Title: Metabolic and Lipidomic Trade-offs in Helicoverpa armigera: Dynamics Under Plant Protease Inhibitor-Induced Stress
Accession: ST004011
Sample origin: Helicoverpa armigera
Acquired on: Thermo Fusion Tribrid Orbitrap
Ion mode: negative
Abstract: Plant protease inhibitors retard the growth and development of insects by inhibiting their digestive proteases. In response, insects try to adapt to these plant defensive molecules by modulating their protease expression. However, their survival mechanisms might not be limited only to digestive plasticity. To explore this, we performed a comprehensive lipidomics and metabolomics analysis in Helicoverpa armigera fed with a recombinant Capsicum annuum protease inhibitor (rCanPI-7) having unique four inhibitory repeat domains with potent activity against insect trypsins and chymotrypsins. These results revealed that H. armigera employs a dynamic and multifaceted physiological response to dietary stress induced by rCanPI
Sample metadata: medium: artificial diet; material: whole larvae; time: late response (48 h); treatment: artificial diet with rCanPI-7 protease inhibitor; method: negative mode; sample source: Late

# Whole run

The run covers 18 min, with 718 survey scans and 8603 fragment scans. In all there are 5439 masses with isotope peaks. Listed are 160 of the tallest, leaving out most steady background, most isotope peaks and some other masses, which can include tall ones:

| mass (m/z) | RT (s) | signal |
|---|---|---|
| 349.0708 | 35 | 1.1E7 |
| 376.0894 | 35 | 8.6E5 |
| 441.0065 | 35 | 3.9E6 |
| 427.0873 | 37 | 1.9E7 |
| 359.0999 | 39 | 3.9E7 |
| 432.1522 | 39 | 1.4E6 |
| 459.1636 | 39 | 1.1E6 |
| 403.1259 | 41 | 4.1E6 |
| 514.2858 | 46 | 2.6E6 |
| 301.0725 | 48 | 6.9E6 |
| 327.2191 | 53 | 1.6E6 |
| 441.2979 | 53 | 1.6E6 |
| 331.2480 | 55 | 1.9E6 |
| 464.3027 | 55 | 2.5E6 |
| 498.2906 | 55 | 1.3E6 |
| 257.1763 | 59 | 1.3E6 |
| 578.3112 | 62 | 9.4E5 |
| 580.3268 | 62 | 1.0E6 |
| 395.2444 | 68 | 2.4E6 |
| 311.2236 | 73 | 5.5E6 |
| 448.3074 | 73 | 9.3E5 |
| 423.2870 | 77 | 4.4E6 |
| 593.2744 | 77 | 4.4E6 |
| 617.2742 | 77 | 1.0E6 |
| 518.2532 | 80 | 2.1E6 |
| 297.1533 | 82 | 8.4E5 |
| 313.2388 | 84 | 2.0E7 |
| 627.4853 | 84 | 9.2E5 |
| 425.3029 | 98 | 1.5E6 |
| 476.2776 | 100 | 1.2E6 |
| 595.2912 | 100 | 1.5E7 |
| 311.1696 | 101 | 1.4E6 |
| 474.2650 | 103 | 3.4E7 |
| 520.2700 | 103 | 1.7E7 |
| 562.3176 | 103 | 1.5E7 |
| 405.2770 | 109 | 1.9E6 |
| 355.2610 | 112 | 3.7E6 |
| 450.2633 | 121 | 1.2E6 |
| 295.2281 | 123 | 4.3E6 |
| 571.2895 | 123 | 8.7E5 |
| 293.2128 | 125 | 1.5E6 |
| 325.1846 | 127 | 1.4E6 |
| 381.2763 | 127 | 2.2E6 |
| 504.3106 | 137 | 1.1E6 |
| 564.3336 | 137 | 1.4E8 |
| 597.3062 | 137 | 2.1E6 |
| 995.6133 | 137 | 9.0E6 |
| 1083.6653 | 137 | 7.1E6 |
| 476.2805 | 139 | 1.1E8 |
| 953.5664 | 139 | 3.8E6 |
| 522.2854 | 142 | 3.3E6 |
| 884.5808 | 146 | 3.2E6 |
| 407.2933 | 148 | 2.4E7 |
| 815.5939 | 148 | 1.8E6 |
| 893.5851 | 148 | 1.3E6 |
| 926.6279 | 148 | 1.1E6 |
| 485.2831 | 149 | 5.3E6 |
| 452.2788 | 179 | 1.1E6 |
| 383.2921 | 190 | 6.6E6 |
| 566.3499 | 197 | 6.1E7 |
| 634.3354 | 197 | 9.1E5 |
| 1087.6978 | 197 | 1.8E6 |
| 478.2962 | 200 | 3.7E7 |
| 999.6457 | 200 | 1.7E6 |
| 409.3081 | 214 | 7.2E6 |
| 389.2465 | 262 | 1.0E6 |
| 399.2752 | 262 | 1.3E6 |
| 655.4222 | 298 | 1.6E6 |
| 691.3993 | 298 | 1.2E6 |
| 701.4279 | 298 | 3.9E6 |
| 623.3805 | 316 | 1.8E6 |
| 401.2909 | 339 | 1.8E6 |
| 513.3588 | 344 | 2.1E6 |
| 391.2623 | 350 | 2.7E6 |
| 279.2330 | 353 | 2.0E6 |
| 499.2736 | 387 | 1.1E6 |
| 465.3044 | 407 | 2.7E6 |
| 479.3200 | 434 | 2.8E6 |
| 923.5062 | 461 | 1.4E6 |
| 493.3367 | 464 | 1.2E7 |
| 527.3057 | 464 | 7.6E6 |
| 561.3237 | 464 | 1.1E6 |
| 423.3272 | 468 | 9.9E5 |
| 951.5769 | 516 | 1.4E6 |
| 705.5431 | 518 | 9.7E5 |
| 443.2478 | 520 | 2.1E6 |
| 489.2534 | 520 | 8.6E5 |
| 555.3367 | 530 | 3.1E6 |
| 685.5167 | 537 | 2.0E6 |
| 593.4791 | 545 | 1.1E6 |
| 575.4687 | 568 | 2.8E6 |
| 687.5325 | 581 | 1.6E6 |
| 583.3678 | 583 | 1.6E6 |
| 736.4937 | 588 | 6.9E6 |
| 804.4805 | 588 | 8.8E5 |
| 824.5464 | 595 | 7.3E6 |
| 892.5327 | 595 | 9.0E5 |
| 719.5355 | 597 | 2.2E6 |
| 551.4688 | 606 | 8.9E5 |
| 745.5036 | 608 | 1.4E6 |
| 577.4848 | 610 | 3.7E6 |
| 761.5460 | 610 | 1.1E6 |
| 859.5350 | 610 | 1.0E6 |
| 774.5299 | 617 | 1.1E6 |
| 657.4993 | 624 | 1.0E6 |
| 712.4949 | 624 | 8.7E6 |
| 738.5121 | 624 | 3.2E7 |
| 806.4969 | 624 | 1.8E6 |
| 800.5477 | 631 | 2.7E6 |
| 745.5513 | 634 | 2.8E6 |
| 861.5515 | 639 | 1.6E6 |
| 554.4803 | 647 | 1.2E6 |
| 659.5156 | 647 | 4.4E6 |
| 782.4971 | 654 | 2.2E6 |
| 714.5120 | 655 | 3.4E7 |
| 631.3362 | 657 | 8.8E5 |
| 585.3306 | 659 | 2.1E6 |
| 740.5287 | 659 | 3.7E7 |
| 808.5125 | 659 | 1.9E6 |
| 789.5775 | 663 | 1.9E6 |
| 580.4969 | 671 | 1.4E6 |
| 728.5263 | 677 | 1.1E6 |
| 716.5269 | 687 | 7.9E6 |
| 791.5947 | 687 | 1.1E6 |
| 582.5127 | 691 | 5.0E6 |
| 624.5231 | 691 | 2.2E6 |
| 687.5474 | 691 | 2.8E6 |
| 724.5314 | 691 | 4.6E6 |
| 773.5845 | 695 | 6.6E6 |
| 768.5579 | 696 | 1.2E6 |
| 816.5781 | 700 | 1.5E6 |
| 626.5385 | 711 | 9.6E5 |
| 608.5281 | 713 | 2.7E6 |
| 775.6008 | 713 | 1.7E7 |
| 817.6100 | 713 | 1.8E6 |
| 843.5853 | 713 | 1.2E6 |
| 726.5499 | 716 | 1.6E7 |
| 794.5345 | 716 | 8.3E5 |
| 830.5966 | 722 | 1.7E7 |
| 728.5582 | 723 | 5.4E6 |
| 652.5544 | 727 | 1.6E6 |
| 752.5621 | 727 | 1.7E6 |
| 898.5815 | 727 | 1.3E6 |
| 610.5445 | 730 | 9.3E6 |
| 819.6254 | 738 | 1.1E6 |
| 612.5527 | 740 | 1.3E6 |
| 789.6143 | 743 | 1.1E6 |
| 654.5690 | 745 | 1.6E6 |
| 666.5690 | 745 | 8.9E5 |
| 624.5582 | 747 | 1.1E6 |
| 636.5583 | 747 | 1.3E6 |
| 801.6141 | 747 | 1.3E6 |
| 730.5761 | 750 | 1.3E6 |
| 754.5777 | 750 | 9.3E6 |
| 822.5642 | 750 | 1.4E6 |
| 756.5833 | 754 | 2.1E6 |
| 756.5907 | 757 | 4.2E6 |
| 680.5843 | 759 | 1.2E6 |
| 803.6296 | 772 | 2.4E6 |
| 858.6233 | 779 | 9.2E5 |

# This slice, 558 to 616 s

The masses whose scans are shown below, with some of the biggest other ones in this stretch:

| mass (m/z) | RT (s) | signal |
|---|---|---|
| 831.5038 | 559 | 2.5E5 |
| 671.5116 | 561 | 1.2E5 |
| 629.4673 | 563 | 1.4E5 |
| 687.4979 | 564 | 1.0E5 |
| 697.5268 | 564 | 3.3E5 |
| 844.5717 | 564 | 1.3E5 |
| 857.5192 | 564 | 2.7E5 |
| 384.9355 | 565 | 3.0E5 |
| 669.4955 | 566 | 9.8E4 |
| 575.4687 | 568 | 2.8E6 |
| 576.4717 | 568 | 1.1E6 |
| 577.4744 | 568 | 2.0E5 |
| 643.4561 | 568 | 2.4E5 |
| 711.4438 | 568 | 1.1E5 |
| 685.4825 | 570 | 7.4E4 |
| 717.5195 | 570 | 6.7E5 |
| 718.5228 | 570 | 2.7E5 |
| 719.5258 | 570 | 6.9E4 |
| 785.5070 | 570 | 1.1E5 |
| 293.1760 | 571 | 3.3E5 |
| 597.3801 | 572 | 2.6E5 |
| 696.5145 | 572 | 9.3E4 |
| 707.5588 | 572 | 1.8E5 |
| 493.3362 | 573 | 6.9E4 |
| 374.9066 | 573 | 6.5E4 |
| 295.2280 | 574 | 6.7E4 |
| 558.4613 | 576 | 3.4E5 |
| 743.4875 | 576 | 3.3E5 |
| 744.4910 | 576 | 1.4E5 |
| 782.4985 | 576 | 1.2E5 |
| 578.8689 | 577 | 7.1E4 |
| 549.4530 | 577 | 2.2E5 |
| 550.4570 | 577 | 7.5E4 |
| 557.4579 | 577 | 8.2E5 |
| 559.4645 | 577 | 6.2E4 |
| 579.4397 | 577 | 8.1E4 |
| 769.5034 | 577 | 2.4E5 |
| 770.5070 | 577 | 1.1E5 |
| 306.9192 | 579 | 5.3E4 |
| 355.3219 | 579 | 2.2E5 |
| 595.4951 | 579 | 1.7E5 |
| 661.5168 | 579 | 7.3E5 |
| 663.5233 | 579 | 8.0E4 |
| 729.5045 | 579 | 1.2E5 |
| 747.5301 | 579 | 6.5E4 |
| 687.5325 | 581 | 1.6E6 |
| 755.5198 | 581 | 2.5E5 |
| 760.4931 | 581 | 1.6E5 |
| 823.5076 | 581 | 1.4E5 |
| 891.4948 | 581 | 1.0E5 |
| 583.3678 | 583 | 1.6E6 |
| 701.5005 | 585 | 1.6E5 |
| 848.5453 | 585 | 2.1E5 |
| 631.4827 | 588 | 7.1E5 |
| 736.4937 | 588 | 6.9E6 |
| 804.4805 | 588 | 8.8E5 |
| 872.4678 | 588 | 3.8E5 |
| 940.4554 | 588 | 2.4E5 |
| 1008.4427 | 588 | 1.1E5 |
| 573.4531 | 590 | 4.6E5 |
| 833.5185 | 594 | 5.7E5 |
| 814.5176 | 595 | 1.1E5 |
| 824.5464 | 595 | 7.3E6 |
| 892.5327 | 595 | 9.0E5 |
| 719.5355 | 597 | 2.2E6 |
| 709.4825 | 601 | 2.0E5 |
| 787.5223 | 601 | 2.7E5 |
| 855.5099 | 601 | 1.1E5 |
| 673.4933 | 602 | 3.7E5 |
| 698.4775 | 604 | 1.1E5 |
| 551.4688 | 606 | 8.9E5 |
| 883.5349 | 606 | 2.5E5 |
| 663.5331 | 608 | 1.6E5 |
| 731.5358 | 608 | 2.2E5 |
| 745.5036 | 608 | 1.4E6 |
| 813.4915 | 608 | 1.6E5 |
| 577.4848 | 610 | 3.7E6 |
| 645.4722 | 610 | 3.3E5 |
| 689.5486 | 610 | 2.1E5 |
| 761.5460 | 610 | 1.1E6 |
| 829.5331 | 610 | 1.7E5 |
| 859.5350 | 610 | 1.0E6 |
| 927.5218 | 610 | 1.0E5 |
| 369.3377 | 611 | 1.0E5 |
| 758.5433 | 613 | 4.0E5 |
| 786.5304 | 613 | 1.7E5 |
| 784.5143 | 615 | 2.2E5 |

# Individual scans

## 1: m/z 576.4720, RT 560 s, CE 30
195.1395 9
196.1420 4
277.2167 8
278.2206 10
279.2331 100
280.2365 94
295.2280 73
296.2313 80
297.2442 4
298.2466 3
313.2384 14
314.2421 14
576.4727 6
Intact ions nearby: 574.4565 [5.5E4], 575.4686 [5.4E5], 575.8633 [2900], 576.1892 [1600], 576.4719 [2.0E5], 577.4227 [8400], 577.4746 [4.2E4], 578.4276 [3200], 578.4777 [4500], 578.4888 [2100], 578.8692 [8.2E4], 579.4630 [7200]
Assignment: The ion is C36H63O5-. The selected precursor is its M+1 isotope peak.

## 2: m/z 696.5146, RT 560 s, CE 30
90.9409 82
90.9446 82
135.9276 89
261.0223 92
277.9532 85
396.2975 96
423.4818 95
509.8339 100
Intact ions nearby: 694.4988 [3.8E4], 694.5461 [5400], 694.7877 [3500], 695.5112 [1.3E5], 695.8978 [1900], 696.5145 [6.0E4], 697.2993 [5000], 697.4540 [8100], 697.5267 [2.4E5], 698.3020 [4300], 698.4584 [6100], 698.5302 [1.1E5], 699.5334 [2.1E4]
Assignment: Likely inorganic or metal-containing ion.

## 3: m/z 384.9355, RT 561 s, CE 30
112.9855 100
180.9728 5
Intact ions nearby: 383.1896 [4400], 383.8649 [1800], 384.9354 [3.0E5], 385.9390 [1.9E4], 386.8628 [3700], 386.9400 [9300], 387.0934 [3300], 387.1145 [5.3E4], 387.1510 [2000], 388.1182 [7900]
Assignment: Probably not a sample metabolite as such: salt cluster ion, C6O6F9Na2-.

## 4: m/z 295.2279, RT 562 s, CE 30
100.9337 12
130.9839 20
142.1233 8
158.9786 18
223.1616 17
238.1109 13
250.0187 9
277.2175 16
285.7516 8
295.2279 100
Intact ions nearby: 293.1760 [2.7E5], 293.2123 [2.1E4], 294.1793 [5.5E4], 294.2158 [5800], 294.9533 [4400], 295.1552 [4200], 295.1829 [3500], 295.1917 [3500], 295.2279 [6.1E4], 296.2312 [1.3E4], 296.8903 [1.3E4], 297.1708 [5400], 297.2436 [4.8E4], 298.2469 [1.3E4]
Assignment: The ion is C18H31O3-. A better scan would help confirm this.

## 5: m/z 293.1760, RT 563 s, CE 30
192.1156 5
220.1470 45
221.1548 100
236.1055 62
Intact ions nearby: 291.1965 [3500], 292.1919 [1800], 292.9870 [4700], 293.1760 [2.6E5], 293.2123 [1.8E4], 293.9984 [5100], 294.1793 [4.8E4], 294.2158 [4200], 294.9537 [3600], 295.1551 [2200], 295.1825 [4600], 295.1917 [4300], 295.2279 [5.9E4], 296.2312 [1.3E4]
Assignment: Candidate ion formulas, none certain: C17H25O4- 0.86. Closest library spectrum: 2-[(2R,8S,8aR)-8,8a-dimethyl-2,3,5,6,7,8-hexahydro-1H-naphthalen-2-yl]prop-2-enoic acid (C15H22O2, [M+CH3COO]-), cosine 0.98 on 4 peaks; too weak to name it.

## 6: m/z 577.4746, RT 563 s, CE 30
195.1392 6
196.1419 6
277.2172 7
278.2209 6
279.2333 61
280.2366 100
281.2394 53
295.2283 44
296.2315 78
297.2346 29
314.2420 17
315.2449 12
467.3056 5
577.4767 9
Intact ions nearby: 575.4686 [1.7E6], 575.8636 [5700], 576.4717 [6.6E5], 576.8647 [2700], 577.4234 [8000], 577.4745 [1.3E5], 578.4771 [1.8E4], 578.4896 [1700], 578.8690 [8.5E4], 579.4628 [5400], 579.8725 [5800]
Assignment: Best ion formula, uncertain: C36H63O5-. The selected precursor is its M+2 isotope peak.

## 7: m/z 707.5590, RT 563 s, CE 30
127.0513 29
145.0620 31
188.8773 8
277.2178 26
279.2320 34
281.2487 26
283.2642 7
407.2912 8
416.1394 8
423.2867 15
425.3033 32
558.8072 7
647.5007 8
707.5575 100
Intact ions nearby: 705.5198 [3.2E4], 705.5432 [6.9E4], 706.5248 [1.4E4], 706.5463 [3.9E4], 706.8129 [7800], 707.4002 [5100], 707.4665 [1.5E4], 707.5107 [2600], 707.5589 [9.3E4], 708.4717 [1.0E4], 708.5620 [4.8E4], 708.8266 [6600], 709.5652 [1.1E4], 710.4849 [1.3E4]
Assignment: Best ion formula, uncertain: C41H75N2O7-. A better scan would help confirm this.
Fragment ions: 707.5575: precursor; 647.5007: C38H67N2O6- loss of C3H8O; 425.3033: C23H41N2O5-; 423.2867: C23H39N2O5-; 407.2912: C23H39N2O4-; 283.2642: C18H35O2-; 281.2487: C18H33O2-; 279.2320: C18H31O2-; 277.2178: C18H29O2-; 145.0620: C5H9N2O3-; 127.0513: C5H7N2O2-

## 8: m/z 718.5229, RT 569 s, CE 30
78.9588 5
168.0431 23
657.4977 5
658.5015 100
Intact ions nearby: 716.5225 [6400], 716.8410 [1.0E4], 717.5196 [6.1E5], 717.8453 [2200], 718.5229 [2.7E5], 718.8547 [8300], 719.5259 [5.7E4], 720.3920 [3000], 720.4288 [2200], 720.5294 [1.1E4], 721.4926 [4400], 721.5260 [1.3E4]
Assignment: Likely the lipid SM 32:2;O2 (C37H73N2O6P, [M+HCOO]-). The selected precursor is its M+1 isotope peak.

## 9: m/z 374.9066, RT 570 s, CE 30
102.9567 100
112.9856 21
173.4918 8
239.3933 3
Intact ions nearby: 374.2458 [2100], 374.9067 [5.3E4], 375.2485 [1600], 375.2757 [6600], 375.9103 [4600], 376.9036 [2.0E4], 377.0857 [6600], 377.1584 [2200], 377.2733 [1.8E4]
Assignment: Probably not a sample metabolite as such: salt cluster ion, C5H5O10ClNa5-. A better scan would help confirm this.

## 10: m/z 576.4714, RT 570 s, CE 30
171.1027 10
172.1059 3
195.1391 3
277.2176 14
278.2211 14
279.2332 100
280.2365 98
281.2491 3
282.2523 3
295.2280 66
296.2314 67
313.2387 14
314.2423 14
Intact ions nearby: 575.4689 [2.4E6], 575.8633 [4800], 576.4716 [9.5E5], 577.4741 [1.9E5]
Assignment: The ion is C36H63O5-. Likely class: Fatty Acyls. The selected precursor is its M+1 isotope peak.

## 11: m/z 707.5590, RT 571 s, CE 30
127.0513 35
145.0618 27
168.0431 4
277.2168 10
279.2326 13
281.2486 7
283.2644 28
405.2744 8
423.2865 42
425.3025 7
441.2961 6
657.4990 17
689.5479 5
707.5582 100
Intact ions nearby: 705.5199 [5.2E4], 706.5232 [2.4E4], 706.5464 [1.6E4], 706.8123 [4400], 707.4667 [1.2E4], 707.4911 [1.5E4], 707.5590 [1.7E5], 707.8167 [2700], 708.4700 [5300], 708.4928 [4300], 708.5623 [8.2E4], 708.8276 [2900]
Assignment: Best ion formula, uncertain: C41H75N2O7-.
Fragment ions: 707.5582: precursor; 689.5479: C41H73N2O6- loss of H2O; 657.4990: C40H67NO6-•; 441.2961: C23H41N2O6-; 425.3025: C23H41N2O5-; 423.2865: C23H39N2O5-; 405.2744: C23H37N2O4-; 283.2644: C18H35O2-; 281.2486: C18H33O2-; 279.2326: C18H31O2-; 277.2168: C18H29O2-; 168.0431: C8H8O4-•; 145.0618: C5H9N2O3-; 127.0513: C5H7N2O2-

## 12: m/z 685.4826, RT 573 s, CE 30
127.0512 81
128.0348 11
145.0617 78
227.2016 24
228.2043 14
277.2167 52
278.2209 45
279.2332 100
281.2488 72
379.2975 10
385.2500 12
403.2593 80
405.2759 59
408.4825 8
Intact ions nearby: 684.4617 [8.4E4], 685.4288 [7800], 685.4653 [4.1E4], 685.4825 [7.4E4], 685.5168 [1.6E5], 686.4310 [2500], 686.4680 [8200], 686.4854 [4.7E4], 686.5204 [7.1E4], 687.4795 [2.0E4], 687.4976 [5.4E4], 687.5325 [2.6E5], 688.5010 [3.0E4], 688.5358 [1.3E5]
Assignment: Ion C38H70O8P-, likely [M-H]- of C38H71O8P; structure open. A better scan would help confirm this. The spectrum may be mixed.
Fragment ions: 405.2759: C21H42O5P-; 403.2593: C21H40O5P-; 385.2500: C21H38O4P-; 379.2975: C20H44O4P-; 281.2488: C18H33O2-; 279.2332: C18H31O2-; 277.2167: C18H29O2-; 227.2016: C14H27O2-
Chance of each structure for C38H71O8P [M-H]-: CCCCC=CCCCCCCCCCC(=O)OC(COC(=O)CCCCCCCCCC=CCCCCCC)COP(=O)(O)OC (0.10); CCCCCCC=CCCCCCCCC(=O)OCC(COP(=O)(O)OC)OC(=O)CCCCCCCC=CCCCCCCCC (0.06); CCCCCC=CCCCCCCCC(=O)OCC(COP(=O)(O)OCC)OC(=O)CCCCCCCC=CCCCCCCCC (0.05); CCCCCC=CCC=CCCCCCCCC(=O)OC(COC(=O)CCCCCCCCCCCCCCC)COP(=O)(O)OC (0.03); other (0.76)

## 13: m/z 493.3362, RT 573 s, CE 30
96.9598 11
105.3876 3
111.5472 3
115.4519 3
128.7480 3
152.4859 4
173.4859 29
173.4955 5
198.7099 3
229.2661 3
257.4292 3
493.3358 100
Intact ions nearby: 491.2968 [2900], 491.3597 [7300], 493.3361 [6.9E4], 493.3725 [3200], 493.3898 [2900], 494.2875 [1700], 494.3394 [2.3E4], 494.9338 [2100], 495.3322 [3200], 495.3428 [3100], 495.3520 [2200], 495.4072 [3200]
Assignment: Best ion formula, uncertain: C29H49O4S-. A better scan would help confirm this.

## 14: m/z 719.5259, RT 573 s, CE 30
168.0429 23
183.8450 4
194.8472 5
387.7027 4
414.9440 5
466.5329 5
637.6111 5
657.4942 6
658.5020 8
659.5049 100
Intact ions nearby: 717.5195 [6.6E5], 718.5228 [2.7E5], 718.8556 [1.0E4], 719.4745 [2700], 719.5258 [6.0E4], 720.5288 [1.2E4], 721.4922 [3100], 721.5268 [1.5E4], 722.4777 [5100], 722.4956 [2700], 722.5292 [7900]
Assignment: Best ion formula, uncertain: C38H74N2O8P-. The selected precursor is its M+2 isotope peak.

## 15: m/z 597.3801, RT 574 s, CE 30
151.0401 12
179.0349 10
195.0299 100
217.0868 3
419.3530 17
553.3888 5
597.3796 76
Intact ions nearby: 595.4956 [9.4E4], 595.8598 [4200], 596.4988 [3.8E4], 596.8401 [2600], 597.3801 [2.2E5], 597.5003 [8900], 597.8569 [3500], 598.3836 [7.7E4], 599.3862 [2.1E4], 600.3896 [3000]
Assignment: Best ion formula, uncertain: C36H53O7-. Another ion of the same compound would help confirm this.
Fragment ions: 597.3796: precursor; 553.3888: C35H53O5- loss of CO2; 419.3530: C27H47O3- loss of C9H6O4; 195.0299: C9H7O5-; 179.0349: C9H7O4-; 151.0401: C8H7O3-

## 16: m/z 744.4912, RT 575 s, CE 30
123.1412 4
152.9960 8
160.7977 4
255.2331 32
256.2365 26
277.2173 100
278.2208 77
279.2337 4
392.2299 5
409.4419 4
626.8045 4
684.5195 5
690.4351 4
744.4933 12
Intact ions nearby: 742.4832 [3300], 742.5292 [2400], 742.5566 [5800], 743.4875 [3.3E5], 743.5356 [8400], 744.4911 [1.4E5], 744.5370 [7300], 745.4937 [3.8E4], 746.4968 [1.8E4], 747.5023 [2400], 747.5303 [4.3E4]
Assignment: Best ion formula, uncertain: C40H72O10P-.

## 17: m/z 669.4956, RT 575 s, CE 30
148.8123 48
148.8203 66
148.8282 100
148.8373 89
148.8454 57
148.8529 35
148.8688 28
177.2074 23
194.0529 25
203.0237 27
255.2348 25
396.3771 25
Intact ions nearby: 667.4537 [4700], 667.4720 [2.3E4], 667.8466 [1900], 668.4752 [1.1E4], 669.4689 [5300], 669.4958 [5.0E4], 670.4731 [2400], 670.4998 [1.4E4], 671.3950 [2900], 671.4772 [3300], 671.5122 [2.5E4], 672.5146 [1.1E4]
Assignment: Best ion formula, uncertain: C38H69O9-. A better scan would help confirm this. Much of the strong signal is not assigned to this ion.

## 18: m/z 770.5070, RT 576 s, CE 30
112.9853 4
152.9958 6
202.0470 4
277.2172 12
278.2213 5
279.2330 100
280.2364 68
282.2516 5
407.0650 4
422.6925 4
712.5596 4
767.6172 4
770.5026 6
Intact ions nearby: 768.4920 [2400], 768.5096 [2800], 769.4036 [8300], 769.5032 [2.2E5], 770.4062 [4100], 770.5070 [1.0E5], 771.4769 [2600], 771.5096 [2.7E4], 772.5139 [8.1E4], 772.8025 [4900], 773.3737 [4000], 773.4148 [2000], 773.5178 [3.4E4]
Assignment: Best ion formula, uncertain: C42H74O10P-.

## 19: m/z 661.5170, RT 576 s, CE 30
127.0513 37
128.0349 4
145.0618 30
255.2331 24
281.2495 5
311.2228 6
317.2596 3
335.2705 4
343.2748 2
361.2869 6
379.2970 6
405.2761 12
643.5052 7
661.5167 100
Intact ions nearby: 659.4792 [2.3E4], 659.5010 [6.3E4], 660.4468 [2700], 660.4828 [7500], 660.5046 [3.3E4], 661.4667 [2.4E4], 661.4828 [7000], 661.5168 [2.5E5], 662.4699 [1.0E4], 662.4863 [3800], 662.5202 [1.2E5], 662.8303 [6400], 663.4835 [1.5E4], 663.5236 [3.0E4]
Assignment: Best ion formula, uncertain: C39H69N2O6-.
Fragment ions: 661.5167: precursor; 643.5052: C39H67N2O5- loss of H2O; 405.2761: C23H37N2O4-; 379.2970: C22H39N2O3-; 361.2869: C22H37N2O2-; 343.2748: C22H35N2O-; 335.2705: C20H35N2O2-; 317.2596: C20H33N2O-; 311.2228: C18H31O4-; 281.2495: C18H33O2-; 255.2331: C16H31O2-; 145.0618: C5H9N2O3-; 128.0349: C5H6NO3-; 127.0513: C5H7N2O2-

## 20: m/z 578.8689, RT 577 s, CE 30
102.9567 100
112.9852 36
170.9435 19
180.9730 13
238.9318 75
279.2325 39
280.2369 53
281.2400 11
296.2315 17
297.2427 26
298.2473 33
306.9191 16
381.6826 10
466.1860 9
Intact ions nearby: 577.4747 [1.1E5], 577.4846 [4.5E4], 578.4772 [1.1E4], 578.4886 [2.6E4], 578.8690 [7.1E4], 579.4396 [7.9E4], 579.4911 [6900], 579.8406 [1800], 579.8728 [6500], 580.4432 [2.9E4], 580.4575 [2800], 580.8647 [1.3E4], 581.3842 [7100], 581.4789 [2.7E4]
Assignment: Probably not a sample metabolite as such: salt cluster ion, C8H8O16ClNa8-. The spectrum may be mixed.

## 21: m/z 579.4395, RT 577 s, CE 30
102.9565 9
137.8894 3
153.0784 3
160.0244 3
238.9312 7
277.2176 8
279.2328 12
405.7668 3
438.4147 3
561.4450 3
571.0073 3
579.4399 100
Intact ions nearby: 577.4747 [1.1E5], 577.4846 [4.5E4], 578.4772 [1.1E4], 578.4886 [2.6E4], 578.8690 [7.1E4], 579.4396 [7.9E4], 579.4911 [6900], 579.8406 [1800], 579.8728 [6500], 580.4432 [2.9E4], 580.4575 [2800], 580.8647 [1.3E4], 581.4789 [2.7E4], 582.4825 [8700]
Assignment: Best ion formula, uncertain: C33H59N2O6-. The spectrum may be mixed.

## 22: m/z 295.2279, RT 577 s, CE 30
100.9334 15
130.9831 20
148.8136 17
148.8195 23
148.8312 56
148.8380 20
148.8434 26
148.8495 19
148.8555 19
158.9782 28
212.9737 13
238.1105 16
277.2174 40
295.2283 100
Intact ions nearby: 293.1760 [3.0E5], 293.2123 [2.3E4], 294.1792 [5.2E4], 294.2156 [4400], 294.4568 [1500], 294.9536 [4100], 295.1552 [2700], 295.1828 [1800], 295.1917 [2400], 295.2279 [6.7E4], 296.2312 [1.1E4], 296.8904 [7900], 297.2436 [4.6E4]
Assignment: The ion is C18H31O3-. May be an in-source fragment. Much of the strong signal is not assigned to this ion.

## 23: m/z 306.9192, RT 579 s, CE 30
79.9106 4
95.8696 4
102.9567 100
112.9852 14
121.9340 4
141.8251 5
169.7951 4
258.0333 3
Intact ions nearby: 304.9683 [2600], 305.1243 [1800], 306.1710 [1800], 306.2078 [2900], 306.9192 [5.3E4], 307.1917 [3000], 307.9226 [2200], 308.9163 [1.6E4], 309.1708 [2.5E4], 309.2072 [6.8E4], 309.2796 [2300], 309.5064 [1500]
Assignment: Likely inorganic or metal-containing ion.

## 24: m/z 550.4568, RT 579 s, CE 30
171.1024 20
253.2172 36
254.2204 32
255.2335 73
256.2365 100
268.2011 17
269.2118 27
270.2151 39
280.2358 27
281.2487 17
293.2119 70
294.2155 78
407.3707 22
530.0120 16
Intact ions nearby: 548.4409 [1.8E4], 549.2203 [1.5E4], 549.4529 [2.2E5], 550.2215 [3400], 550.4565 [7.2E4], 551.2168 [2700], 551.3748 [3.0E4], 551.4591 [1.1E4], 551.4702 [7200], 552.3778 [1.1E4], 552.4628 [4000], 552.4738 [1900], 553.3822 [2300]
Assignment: The ion is C34H61O5-. The selected precursor is its M+1 isotope peak.

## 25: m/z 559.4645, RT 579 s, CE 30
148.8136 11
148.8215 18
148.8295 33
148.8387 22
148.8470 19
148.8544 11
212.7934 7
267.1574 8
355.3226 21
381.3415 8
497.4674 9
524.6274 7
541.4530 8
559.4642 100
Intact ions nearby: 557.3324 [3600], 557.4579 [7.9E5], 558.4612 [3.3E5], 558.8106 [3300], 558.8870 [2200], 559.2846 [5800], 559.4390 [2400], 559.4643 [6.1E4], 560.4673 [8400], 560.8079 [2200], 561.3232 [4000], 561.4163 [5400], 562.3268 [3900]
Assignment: Best ion formula, uncertain: C36H61O4-. The selected precursor is its M+2 isotope peak.

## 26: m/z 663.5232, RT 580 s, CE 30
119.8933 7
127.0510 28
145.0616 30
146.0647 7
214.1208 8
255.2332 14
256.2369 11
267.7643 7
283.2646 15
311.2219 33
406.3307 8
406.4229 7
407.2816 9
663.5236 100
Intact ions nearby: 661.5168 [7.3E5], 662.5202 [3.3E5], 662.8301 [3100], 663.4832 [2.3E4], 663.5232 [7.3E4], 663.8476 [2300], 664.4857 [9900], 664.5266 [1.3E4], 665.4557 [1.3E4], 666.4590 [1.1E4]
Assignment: Best ion formula, uncertain: C39H69N2O6-. The selected precursor is its M+2 isotope peak.

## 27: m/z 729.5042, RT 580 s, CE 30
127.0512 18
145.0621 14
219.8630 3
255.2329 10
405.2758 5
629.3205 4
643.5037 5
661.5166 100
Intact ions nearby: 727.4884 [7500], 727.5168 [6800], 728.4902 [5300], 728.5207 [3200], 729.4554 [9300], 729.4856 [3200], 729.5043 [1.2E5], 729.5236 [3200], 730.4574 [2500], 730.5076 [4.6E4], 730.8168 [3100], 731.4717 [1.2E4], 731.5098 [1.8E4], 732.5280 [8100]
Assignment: Best ion formula, uncertain: C40H70N2NaO8-. Another ion of the same compound would help confirm this.
Fragment ions: 643.5037: C37H68N2NaO5- loss of C3H2O3; 255.2329: C16H31O2-; 145.0621: C5H9N2O3-; 127.0512: C5H7N2O2-

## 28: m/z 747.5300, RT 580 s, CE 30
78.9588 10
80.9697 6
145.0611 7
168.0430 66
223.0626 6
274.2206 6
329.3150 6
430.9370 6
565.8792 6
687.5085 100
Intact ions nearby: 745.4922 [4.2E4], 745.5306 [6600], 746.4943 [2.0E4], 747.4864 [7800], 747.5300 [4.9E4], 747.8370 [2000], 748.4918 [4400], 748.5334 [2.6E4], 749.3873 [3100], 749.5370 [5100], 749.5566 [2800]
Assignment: Tentatively the lipid SM 32:2;O3 (C37H73N2O7P, [M+CH3COO]-).
Fragment ions: 687.5085: C37H72N2O7P- loss of C2H4O2; 223.0626: C11H11O5-; 168.0430: C4H11NO4P-; 145.0611: C5H9N2O3-; 78.9588: O3P-

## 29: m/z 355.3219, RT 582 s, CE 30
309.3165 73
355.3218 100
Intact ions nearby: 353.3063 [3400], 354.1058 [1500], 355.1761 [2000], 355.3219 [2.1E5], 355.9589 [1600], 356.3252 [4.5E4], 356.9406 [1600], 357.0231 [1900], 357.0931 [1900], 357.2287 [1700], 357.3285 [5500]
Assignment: The ion is C22H43O3-. Likely class: Fatty Acyls.
Fragment ions: 355.3218: precursor; 309.3165: C21H41O- loss of CH2O2

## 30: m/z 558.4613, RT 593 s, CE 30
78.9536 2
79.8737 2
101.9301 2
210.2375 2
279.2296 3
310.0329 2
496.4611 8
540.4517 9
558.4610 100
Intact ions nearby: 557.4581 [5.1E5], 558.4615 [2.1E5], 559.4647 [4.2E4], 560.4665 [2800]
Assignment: The ion is C36H61O4-. The selected precursor is its M+1 isotope peak.

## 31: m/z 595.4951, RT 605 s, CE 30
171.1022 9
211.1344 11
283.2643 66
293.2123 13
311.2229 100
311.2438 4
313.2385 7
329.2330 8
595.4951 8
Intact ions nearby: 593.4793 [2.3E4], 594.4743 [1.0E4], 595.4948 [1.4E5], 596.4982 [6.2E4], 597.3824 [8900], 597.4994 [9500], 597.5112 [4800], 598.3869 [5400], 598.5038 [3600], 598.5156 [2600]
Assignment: The ion is C36H67O6-. Likely class: Fatty Acyls.
Fragment ions: 595.4951: precursor; 329.2330: C18H33O5-; 313.2385: C18H33O4-; 311.2229: C18H31O4-; 293.2123: C18H29O3-; 283.2643: C18H35O2-; 211.1344: C12H19O3-; 171.1022: C9H15O3-

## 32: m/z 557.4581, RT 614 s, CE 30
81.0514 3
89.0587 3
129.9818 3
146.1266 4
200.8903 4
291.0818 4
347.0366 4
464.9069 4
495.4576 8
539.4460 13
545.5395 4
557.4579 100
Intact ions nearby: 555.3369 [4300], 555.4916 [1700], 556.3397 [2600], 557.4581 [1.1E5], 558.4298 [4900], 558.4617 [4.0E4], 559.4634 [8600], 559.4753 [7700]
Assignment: Best ion formula, uncertain: C36H61O4-.

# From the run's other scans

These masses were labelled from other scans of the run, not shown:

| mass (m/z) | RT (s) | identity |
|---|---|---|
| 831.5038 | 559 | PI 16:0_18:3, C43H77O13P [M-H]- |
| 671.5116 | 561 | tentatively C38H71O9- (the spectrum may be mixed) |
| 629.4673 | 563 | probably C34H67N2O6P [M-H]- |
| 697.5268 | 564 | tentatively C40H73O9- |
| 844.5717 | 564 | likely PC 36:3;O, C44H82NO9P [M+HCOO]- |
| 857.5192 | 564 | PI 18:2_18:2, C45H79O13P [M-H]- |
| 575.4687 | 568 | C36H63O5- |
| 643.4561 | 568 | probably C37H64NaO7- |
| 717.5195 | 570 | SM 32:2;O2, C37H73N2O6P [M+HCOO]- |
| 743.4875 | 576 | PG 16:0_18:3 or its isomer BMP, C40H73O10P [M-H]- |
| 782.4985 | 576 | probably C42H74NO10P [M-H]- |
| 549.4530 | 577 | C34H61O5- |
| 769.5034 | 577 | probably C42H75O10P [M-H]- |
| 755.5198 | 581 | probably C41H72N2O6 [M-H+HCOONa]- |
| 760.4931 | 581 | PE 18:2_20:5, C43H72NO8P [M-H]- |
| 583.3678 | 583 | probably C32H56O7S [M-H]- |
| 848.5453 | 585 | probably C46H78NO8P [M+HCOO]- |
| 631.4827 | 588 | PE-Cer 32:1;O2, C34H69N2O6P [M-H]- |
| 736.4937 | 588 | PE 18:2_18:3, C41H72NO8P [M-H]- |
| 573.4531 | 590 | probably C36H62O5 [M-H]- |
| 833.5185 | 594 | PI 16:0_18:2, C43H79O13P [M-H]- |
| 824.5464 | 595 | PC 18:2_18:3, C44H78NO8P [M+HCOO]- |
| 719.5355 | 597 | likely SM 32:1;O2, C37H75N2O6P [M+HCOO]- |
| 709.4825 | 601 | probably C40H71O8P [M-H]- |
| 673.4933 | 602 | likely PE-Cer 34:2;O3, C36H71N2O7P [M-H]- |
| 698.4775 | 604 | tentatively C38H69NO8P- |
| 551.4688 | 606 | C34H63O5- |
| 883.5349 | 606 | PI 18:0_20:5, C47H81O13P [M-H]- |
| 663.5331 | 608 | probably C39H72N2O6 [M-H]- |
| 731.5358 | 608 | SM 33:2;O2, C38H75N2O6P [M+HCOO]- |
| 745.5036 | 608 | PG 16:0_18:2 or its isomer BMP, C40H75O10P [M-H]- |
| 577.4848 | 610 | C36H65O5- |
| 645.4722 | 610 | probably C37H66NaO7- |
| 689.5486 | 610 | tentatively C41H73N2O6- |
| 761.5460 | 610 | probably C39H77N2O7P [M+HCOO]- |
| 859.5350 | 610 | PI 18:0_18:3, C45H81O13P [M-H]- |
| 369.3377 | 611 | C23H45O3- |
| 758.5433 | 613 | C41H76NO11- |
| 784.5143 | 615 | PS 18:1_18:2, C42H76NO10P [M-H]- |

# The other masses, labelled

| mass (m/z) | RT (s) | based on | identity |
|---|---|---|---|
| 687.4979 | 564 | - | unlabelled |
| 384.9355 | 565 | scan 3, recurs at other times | probably a salt cluster ion (perhaps background, or a peak's tail) |
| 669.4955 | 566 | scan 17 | tentatively C38H69O9- (the spectrum may be mixed) |
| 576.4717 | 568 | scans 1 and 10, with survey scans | probably an isotope peak of 575.4687 |
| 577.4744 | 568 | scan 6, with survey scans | probably an isotope peak of 575.4687 |
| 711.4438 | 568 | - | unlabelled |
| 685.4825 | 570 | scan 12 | probably C38H71O8P [M-H]- (the spectrum may be mixed) |
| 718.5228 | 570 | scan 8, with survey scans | probably an isotope peak of 717.5195 |
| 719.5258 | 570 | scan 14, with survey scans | probably an isotope peak of 717.5195 |
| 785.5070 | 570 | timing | probably [M+HCOO+HCOONa]- of the molecule that gives 717.5195 (SM 32:2;O2) |
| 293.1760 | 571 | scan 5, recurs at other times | unlabelled (perhaps background, or a peak's tail) |
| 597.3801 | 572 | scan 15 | tentatively C36H53O7- |
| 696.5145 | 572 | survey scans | probably an isotope peak of 695.5110 |
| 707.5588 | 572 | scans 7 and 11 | tentatively C41H75N2O7- |
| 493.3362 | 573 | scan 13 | tentatively C29H49O4S- |
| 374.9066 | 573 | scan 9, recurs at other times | probably a salt cluster ion (perhaps background, or a peak's tail) |
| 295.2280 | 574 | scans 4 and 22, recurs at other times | probably C18H31O3- (perhaps background, or a peak's tail) |
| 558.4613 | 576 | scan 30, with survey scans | probably an isotope peak of 557.4579 |
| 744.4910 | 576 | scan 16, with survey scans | probably an isotope peak of 743.4875 |
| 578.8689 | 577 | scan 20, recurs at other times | probably a salt cluster ion (perhaps background, or a peak's tail) |
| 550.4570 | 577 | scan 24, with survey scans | probably an isotope peak of 549.4530 |
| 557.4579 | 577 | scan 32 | tentatively C36H61O4- |
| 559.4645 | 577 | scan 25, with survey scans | probably an isotope peak of 557.4579 |
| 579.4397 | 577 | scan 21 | tentatively C33H59N2O6- (the spectrum may be mixed) |
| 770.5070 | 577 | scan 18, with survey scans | probably an isotope peak of 769.5034 |
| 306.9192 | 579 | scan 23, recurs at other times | probably an inorganic or metal-containing ion (perhaps background, or a peak's tail) |
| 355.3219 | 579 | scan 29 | C22H43O3- |
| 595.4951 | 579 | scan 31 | C36H67O6- |
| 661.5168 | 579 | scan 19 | tentatively C39H69N2O6- |
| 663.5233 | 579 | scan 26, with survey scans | probably an isotope peak of 661.5168 |
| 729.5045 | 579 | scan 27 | tentatively C40H70N2NaO8- |
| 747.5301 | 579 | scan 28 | tentatively SM 32:2;O3, C37H73N2O7P [M+CH3COO]- |
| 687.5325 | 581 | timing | probably [M-H]- of the molecule that gives 755.5198 (C41H72N2O6) |
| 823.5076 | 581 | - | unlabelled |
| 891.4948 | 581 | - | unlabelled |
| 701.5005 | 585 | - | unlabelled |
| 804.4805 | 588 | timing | probably [M-H+HCOONa]- of the molecule that gives 736.4937 (PE 18:2_18:3) |
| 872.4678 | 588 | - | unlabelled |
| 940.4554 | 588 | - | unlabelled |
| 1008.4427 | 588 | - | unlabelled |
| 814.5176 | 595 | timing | probably [M+Cl]- of the molecule that gives 824.5464 (PC 18:2_18:3) |
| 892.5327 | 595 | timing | probably [M+HCOO+HCOONa]- of the molecule that gives 824.5464 (PC 18:2_18:3) |
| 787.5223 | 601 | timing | probably [M+HCOO+HCOONa]- of the molecule that gives 719.5355 (likely SM 32:1;O2) |
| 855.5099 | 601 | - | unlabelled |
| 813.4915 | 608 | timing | probably [M-H+HCOONa]- of the molecule that gives 745.5036 (PG 16:0_18:2 or its isomer BMP) |
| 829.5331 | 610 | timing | probably [M+HCOO+HCOONa]- of the molecule that gives 761.5460 (C39H77N2O7P) |
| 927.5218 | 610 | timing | probably [M-H+HCOONa]- of the molecule that gives 859.5350 (PI 18:0_18:3) |
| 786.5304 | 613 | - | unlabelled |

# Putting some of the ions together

- At 570 s, 2 masses probably come from one molecule, SM 32:2;O2 (C37H73N2O6P): 717.5195 [M+HCOO]- and 785.5070 [M+HCOO+HCOONa]-.
- At 581 s, 2 masses probably come from one molecule, C41H72N2O6: 755.5198 [M-H+HCOONa]- and 687.5325 [M-H]-.
- At 588 s, 2 masses probably come from one molecule, PE 18:2_18:3 (C41H72NO8P): 736.4937 [M-H]- and 804.4805 [M-H+HCOONa]-.
- At 595 s, 3 masses probably come from one molecule, PC 18:2_18:3 (C44H78NO8P): 824.5464 [M+HCOO]-, 814.5176 [M+Cl]- and 892.5327 [M+HCOO+HCOONa]-.
- At 597 s, 2 masses probably come from one molecule, likely SM 32:1;O2 (C37H75N2O6P): 719.5355 [M+HCOO]- and 787.5223 [M+HCOO+HCOONa]-.
- At 608 s, 2 masses probably come from one molecule, PG 16:0_18:2 or its isomer BMP (C40H75O10P): 745.5036 [M-H]- and 813.4915 [M-H+HCOONa]-.
- At 610 s, 2 masses probably come from one molecule, PI 18:0_18:3 (C45H81O13P): 859.5350 [M-H]- and 927.5218 [M-H+HCOONa]-.
- At 610 s, 2 masses probably come from one molecule, C39H77N2O7P: 761.5460 [M+HCOO]- and 829.5331 [M+HCOO+HCOONa]-.